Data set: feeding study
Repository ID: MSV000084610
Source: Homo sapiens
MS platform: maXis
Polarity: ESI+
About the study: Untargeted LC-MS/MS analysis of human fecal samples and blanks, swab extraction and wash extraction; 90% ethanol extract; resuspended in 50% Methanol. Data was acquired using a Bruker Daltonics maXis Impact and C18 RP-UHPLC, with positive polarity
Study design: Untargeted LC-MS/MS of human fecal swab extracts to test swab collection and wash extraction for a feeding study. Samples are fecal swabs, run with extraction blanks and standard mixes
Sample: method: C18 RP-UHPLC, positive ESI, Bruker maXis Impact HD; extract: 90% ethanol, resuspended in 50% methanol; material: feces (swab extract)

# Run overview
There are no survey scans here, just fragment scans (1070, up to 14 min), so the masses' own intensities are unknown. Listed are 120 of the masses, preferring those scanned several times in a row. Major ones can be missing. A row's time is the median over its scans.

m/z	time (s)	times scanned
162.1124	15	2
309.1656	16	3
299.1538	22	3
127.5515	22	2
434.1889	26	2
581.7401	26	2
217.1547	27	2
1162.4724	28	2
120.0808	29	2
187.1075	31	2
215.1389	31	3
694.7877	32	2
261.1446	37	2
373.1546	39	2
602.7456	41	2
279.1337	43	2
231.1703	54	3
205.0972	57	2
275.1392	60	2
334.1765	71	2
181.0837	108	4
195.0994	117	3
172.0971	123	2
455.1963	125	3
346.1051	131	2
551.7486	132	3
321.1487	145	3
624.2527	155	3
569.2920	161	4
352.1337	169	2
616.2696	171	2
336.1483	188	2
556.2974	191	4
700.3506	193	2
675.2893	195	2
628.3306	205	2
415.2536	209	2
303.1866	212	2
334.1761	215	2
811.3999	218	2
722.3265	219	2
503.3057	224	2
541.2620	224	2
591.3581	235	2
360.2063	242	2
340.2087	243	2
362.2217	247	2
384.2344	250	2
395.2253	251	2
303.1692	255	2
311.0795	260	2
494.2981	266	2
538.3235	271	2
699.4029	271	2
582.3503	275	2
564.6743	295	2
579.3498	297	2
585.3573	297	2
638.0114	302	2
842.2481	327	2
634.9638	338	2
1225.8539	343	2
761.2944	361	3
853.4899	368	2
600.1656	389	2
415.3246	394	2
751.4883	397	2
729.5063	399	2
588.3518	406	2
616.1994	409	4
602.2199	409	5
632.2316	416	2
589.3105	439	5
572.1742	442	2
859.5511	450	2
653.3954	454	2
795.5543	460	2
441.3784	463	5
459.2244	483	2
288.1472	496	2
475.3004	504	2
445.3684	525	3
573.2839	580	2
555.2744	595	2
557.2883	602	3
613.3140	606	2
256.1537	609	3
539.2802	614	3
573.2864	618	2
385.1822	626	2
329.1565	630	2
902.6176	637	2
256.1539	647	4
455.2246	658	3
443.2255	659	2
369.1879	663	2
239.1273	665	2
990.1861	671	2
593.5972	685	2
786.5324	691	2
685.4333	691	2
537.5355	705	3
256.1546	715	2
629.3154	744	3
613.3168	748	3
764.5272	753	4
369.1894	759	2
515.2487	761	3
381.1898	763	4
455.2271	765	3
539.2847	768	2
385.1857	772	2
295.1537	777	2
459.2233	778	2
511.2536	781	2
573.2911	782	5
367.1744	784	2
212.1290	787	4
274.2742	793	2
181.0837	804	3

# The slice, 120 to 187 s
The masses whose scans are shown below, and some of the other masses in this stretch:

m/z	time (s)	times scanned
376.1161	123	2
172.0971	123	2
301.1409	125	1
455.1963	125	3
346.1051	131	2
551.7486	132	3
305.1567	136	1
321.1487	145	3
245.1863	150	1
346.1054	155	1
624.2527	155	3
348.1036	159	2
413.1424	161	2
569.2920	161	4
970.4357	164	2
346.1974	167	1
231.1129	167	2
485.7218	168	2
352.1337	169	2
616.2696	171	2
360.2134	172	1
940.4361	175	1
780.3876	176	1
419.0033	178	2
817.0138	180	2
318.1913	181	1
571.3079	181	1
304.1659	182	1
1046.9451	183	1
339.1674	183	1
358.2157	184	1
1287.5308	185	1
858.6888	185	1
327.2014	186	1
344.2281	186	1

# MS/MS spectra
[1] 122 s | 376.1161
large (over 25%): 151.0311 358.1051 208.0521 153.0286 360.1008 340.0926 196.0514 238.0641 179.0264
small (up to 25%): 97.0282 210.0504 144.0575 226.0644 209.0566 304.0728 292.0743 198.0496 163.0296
Likely formula C16H22ClNO7 ([M+H]+, ion C16H23ClNO7+).
Peaks: 97.0282: C5H5O2+ | 144.0575: C7H11ClN+ | 151.0311: C9H8Cl+ | 179.0264: C10H8ClO+ loss of C6H15NO6 | 196.0514: C10H11ClNO+ loss of C6H12O6 | 208.0521: C11H11ClNO+ loss of C5H12O6 | 238.0641: C12H13ClNO2+ loss of C4H10O5 | 292.0743: C15H15ClNO3+ | 304.0728: C16H15ClNO3+ | 358.1051: C16H21ClNO6+ loss of H2O

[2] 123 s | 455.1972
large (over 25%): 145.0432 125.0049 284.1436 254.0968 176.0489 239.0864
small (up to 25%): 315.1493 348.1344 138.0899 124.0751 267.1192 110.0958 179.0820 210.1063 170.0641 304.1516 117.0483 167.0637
Best ion formula, uncertain: C20H31N4O6S+.
Peaks: 110.0958: C7H12N+ | 117.0483: C4H9N2S+ | 124.0751: C7H10NO+ | 125.0049: C6H5OS+ | 138.0899: C6H10N4+• | 145.0432: C5H9N2OS+ | 167.0637: C8H11N2S+ | 170.0641: C8H12NOS+ | 179.0820: C9H11N2O2+ | 210.1063: C10H16N3S+ | 254.0968: C11H16N3O2S+ | 267.1192: C18H19S+ | 284.1436: C13H22N3O2S+ loss of C7H9NO4 | 304.1516: C12H22N3O6+ loss of C8H9NS | 315.1493: C13H23N4O3S+ loss of C7H8O3 | 348.1344: C14H24N2O6S+•

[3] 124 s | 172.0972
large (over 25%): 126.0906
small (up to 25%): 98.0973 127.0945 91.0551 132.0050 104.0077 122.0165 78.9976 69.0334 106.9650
Likely formula C8H13NO3 ([M+H]+, ion C8H14NO3+).
Peaks: 91.0551: C7H7+ | 98.0973: C6H12N+ loss of C2H2O3 | 126.0906: C7H12NO+ loss of CH2O2

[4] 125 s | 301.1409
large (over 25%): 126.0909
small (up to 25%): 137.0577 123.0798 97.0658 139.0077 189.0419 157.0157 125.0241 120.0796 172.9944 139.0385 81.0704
Best ion formula, uncertain: C14H17N6O2+. Another ion of the same compound would help confirm this.
Peaks: 81.0704: C6H9+ | 97.0658: C6H9O+ | 123.0798: C8H11O+ loss of C6H6N6O | 126.0909: C7H12NO+ loss of C7H5N5O

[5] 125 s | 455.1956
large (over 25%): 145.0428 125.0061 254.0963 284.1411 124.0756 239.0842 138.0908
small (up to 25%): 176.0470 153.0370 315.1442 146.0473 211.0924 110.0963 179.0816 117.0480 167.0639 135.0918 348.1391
Best ion formula, uncertain: C20H31N4O6S+.
Peaks: 110.0963: C7H12N+ | 117.0480: C4H9N2S+ | 124.0756: C7H10NO+ | 125.0061: C6H5OS+ | 135.0918: C8H11N2+ | 138.0908: C8H12NO+ | 145.0428: C5H9N2OS+ | 153.0370: C8H9OS+ | 167.0639: C8H11N2S+ | 176.0470: C10H8O3+• | 179.0816: C9H11N2O2+ | 211.0924: C6H15N2O6+ | 239.0842: C11H15N2O2S+ | 254.0963: C11H16N3O2S+ | 315.1442: C16H19N4O3+

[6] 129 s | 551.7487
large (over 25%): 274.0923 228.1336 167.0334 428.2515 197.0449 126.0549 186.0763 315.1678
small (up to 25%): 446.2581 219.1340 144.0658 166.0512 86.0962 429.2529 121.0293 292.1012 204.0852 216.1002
Small ions: 144.0658 C6H10NO3+, 126.0549 C6H8NO2+, 86.0962 C5H12N+. Often a marker: 86.0962 (leucine or isoleucine immonium); isomers are possible.

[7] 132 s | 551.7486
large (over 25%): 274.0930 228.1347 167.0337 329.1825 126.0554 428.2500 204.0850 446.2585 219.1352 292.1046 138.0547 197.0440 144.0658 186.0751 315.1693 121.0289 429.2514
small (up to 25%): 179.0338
Small ions: 144.0658 C6H10NO3+, 126.0554 C6H8NO2+.

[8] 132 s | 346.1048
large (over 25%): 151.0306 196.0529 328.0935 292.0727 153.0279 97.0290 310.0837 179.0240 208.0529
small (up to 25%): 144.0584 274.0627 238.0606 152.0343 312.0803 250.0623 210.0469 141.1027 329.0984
Likely formula C15H20ClNO6 ([M+H]+, ion C15H21ClNO6+).
Peaks: 97.0290: C5H5O2+ | 144.0584: C7H11ClN+ | 151.0306: C9H8Cl+ loss of C6H13NO6 | 196.0529: C10H11ClNO+ loss of C5H10O5 | 208.0529: C11H11ClNO+ loss of C4H10O5 | 250.0623: C13H13ClNO2+ | 274.0627: C15H13ClNO2+ | 292.0727: C15H15ClNO3+ loss of 3 H2O | 310.0837: C15H17ClNO4+ loss of 2 H2O | 328.0935: C15H19ClNO5+ loss of H2O

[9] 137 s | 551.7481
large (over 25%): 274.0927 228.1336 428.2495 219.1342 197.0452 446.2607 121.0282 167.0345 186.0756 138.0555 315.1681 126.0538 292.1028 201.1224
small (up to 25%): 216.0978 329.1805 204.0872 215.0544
Small ions: 138.0555 C7H8NO2+.

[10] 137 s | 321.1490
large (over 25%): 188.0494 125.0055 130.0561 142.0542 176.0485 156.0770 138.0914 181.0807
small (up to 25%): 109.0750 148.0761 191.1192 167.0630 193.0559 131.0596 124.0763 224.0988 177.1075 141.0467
Small ions: 138.0914 C8H12NO+, 124.0763 C7H10NO+.

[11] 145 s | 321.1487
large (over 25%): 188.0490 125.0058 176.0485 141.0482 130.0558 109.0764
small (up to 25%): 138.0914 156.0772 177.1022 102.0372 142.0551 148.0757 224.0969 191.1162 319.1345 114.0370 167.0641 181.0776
Small ions: 138.0914 C8H12NO+, 109.0764 C6H9N2+.

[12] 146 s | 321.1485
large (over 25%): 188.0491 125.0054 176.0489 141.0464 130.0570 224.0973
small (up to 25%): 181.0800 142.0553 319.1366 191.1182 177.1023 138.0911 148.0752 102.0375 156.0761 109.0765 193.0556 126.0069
Small ions: 109.0765 C6H9N2+.

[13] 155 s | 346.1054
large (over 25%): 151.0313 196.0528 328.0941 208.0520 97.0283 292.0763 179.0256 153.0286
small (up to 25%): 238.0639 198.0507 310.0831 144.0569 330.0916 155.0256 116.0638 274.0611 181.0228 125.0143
Likely formula C15H20ClNO6 ([M+H]+, ion C15H21ClNO6+).
Peaks: 97.0283: C5H5O2+ | 125.0143: C7H6Cl+ | 144.0569: C7H11ClN+ | 151.0313: C9H8Cl+ loss of C6H13NO6 | 155.0256: C8H8ClO+ loss of C7H13NO5 | 179.0256: C10H8ClO+ loss of C5H13NO5 | 196.0528: C10H11ClNO+ loss of C5H10O5 | 208.0520: C11H11ClNO+ loss of C4H10O5 | 238.0639: C12H13ClNO2+ loss of C3H8O4 | 274.0611: C12H15ClO5+• | 310.0831: C15H17ClNO4+ loss of 2 H2O | 328.0941: C15H19ClNO5+ loss of H2O

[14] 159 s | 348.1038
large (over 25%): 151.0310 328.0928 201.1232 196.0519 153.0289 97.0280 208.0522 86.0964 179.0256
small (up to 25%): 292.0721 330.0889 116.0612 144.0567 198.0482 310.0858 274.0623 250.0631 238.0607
Small ions: 153.0289 C6H5N2O3+, 86.0964 C5H12N+. Often a marker: 86.0964 (leucine or isoleucine immonium); isomers are possible.

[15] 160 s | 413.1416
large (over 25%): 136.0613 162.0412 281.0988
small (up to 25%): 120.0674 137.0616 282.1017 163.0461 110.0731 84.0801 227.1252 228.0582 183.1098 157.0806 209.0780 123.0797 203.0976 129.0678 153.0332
Level 3: C15H20N6O8 | [M+H]+ | N6-Threonylcarbamoyladenosine or isomer | CC(O)C(NC(=O)Nc1ncnc2c1ncn2C1OC(CO)C(O)C1O)C(=O)O.
Peaks: 162.0412: C6H4N5O+ | 281.0988: C10H13N6O4+ loss of C5H8O4

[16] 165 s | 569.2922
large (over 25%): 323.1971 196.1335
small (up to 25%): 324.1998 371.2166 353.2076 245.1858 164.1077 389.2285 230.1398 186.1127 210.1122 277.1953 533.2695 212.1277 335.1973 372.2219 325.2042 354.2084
Neutral losses: C6H12O6 to 389.2285, C12H20O10 to 245.1858. Small ions: 164.1077 C10H14NO+.

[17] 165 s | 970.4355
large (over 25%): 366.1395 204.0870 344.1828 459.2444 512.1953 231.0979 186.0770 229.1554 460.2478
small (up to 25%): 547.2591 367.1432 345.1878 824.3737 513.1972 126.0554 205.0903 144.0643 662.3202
Small ions: 126.0554 C6H8NO2+.

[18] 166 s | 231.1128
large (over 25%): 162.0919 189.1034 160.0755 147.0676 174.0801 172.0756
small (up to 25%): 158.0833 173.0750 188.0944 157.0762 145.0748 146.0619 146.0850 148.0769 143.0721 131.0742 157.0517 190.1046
[M+H]+ of C13H14N2O2; best candidate, uncertain: Tetrahydroharman-3-carboxylic acid, CC1NC(C(=O)O)Cc2c1[nH]c1ccccc21. This scan alone may not settle the call.
Candidates for C13H14N2O2 [M+H]+, with the chance of each: Tetrahydroharman-3-carboxylic acid, CC1NC(C(=O)O)Cc2c1[nH]c1ccccc21 0.68 | CC1c2c([nH]c3ccccc23)CNC1C(=O)O 0.03 | something else 0.29
Peaks: 147.0676: C9H9NO+• | 157.0762: C10H9N2+ loss of C3H6O2 | 158.0833: C10H10N2+• | 160.0755: C10H10NO+ loss of C3H5NO | 162.0919: C10H12NO+ loss of C3H3NO | 172.0756: C11H10NO+ loss of C2H5NO | 188.0944: C11H12N2O+•

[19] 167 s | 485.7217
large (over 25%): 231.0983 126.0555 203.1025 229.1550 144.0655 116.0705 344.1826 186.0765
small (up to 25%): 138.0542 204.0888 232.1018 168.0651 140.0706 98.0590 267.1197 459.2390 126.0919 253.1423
Small ions: 144.0655 C6H10NO3+, 140.0706 C7H10NO2+, 126.0919 C7H12NO+, 126.0555 C6H8NO2+, 116.0705 C5H10NO2+.

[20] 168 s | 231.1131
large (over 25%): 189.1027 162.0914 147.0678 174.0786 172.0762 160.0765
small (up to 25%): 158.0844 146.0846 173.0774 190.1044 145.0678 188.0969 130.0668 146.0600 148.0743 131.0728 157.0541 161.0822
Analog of 1,2,3,4-Tetrahydro-6-Methoxy-1-oxo-beta-carboline (COc1ccc2[nH]c3c(c2c1)CCNC3=O); mass difference +14.0157, +CH2. That gives C13H14N2O2 ([M+H]+). The formula is firmer than the structure.
Peaks: 146.0600: C9H8NO+ loss of C4H7NO | 147.0678: C9H9NO+• | 158.0844: C10H10N2+• | 160.0765: C10H10NO+ loss of C3H5NO | 162.0914: C10H12NO+ loss of C3H3NO | 172.0762: C11H10NO+ loss of C2H5NO | 174.0786: C10H10N2O+• | 189.1027: C11H13N2O+ loss of C2H2O

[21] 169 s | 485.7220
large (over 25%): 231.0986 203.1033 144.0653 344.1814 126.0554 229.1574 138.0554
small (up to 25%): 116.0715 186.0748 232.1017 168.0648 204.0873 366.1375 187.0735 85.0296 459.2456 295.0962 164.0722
Small ions: 144.0653 C6H10NO3+, 138.0554 C7H8NO2+, 126.0554 C6H8NO2+.

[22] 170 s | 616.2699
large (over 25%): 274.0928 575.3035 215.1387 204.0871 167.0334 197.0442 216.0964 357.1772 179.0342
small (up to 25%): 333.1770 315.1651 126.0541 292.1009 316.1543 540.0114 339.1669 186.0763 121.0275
Unknown.

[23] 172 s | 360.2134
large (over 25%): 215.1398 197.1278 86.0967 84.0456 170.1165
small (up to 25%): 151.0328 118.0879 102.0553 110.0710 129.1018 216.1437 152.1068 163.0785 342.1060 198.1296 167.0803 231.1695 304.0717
Likely formula C16H29N3O6 ([M+H]+, ion C16H30N3O6+).
Candidates for C16H29N3O6 [M+H]+, with the chance of each: Glu-Ile-Val, CCC(C)C(NC(=O)C(N)CCC(=O)O)C(=O)NC(C(=O)O)C(C)C 0.08 | Glu-Leu-Val, CC(C)CC(NC(=O)C(N)CCC(=O)O)C(=O)NC(C(=O)O)C(C)C 0.08 | something else 0.84
Peaks: 86.0967: C5H12N+ | 102.0553: C4H8NO2+ | 110.0710: C5H8N3+ | 129.1018: C6H13N2O+ | 152.1068: C9H14NO+ | 197.1278: C10H17N2O2+ loss of C6H13NO4 | 215.1398: C10H19N2O3+ loss of C6H11NO3 | 231.1695: C11H23N2O3+ loss of C5H7NO3

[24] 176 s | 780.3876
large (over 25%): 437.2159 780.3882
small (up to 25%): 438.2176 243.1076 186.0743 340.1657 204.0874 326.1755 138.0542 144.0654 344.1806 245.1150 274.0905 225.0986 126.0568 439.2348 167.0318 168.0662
Small ions: 168.0662 C8H10NO3+, 144.0654 C6H10NO3+.

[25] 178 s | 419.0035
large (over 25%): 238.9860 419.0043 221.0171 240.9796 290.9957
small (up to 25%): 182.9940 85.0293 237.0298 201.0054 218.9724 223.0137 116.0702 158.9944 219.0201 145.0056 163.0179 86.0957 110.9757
Small ions: 116.0702 C5H10NO2+, 86.0957 C5H12N+, 85.0293 C4H5O2+.

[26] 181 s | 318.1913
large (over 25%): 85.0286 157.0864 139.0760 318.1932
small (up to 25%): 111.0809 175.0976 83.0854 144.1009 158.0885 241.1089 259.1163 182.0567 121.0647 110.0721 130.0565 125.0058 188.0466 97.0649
CAR 8:1;O2, C15H27NO6, [M+H]+; acylcarnitine by its class-specific fragments.
Peaks: 83.0854: C6H11+ | 85.0286: C4H5O2+ | 97.0649: C6H9O+ | 111.0809: C7H11O+ | 121.0647: C8H9O+ | 139.0760: C8H11O2+ loss of C7H17NO4 | 157.0864: C8H13O3+ loss of C7H15NO3 | 318.1932: C15H28NO6+ precursor

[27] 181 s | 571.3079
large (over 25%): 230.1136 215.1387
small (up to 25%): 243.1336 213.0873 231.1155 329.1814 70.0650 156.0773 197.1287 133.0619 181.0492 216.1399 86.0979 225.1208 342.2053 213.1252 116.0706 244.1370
Likely formula C25H42N6O9 ([M+H]+, ion C25H43N6O9+). Likely class: Polypeptides.
Candidates for C25H42N6O9 [M+H]+, with the chance of each: CCC(C)C(NC(=O)C(N)CCC(=O)O)C(=O)NC(C(=O)N1CCCC1C(=O)NC(CC(N)=O)C(=O)O)C(C)C 0.49 | something else 0.51
Peaks: 70.0650: C4H8N+ | 156.0773: C6H10N3O2+ | 197.1287: C10H17N2O2+ | 215.1387: C10H19N2O3+ | 230.1136: C9H16N3O4+ | 243.1336: C11H19N2O4+

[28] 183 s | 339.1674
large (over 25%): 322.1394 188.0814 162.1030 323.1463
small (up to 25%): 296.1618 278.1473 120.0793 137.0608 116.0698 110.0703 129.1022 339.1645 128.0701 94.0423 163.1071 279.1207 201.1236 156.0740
Best ion formula, uncertain: C15H23N4O5+. This scan alone may not settle the call.
Candidates for C15H22N4O5 [M+H]+, with the chance of each: Cc1cc2nc(NC(N)=O)n(CC(O)C(O)C(O)CO)c2cc1C (in silico) 0.10 | something else 0.90
Peaks: 116.0698: C5H10NO2+ | 128.0701: C6H10NO2+ | 129.1022: C6H13N2O+ | 162.1030: C9H12N3+ loss of C6H11NO5 | 188.0814: C10H10N3O+ loss of C5H13NO4 | 201.1236: C9H17N2O3+ loss of C6H6N2O2 | 296.1618: C14H22N3O4+ loss of HNCO | 322.1394: C15H20N3O5+ loss of NH3 | 323.1463: C15H21N3O5+• | 339.1645: C15H23N4O5+ precursor

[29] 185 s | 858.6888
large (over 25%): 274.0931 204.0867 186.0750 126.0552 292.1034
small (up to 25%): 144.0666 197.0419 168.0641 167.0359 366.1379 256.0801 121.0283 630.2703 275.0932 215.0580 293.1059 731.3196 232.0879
Small ions: 126.0552 C6H8NO2+.

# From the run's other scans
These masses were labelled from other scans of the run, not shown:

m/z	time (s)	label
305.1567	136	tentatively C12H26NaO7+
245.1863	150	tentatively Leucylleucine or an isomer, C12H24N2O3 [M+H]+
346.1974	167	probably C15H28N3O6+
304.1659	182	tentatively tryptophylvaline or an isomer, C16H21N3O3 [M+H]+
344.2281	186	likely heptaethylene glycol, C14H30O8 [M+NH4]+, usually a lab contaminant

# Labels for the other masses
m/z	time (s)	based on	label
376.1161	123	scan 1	probably C16H22ClNO7 [M+H]+
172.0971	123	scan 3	probably C8H13NO3 [M+H]+
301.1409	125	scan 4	tentatively C14H17N6O2+
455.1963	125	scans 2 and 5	tentatively C20H31N4O6S+
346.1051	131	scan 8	probably C15H20ClNO6 [M+H]+
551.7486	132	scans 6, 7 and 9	unknown
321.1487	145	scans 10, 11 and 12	unknown
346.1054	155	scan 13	probably C15H20ClNO6 [M+H]+
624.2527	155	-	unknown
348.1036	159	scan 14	unknown
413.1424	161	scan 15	tentatively N6-Threonylcarbamoyladenosine or an isomer, C15H20N6O8 [M+H]+
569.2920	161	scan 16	unknown
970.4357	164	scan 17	unknown
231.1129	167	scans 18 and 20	tentatively Tetrahydroharman-3-carboxylic acid, C13H14N2O2 [M+H]+
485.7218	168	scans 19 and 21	unknown
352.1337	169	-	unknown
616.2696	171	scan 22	unknown
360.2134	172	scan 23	probably C16H29N3O6 [M+H]+
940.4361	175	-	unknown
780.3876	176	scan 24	unknown
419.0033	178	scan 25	unknown
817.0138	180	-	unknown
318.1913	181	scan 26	CAR 8:1;O2, C15H27NO6 [M+H]+
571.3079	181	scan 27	probably C25H42N6O9 [M+H]+
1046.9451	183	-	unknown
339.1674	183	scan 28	tentatively C15H23N4O5+
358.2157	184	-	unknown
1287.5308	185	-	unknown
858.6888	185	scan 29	unknown
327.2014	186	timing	probably [M+H]+ of the molecule that gives 344.2281 (likely heptaethylene glycol), usually a lab contaminant

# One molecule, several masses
- At 186 s, 2 masses probably come from one molecule, likely heptaethylene glycol (C14H30O8), usually a lab contaminant: 344.2281 [M+NH4]+ and 327.2014 [M+H]+.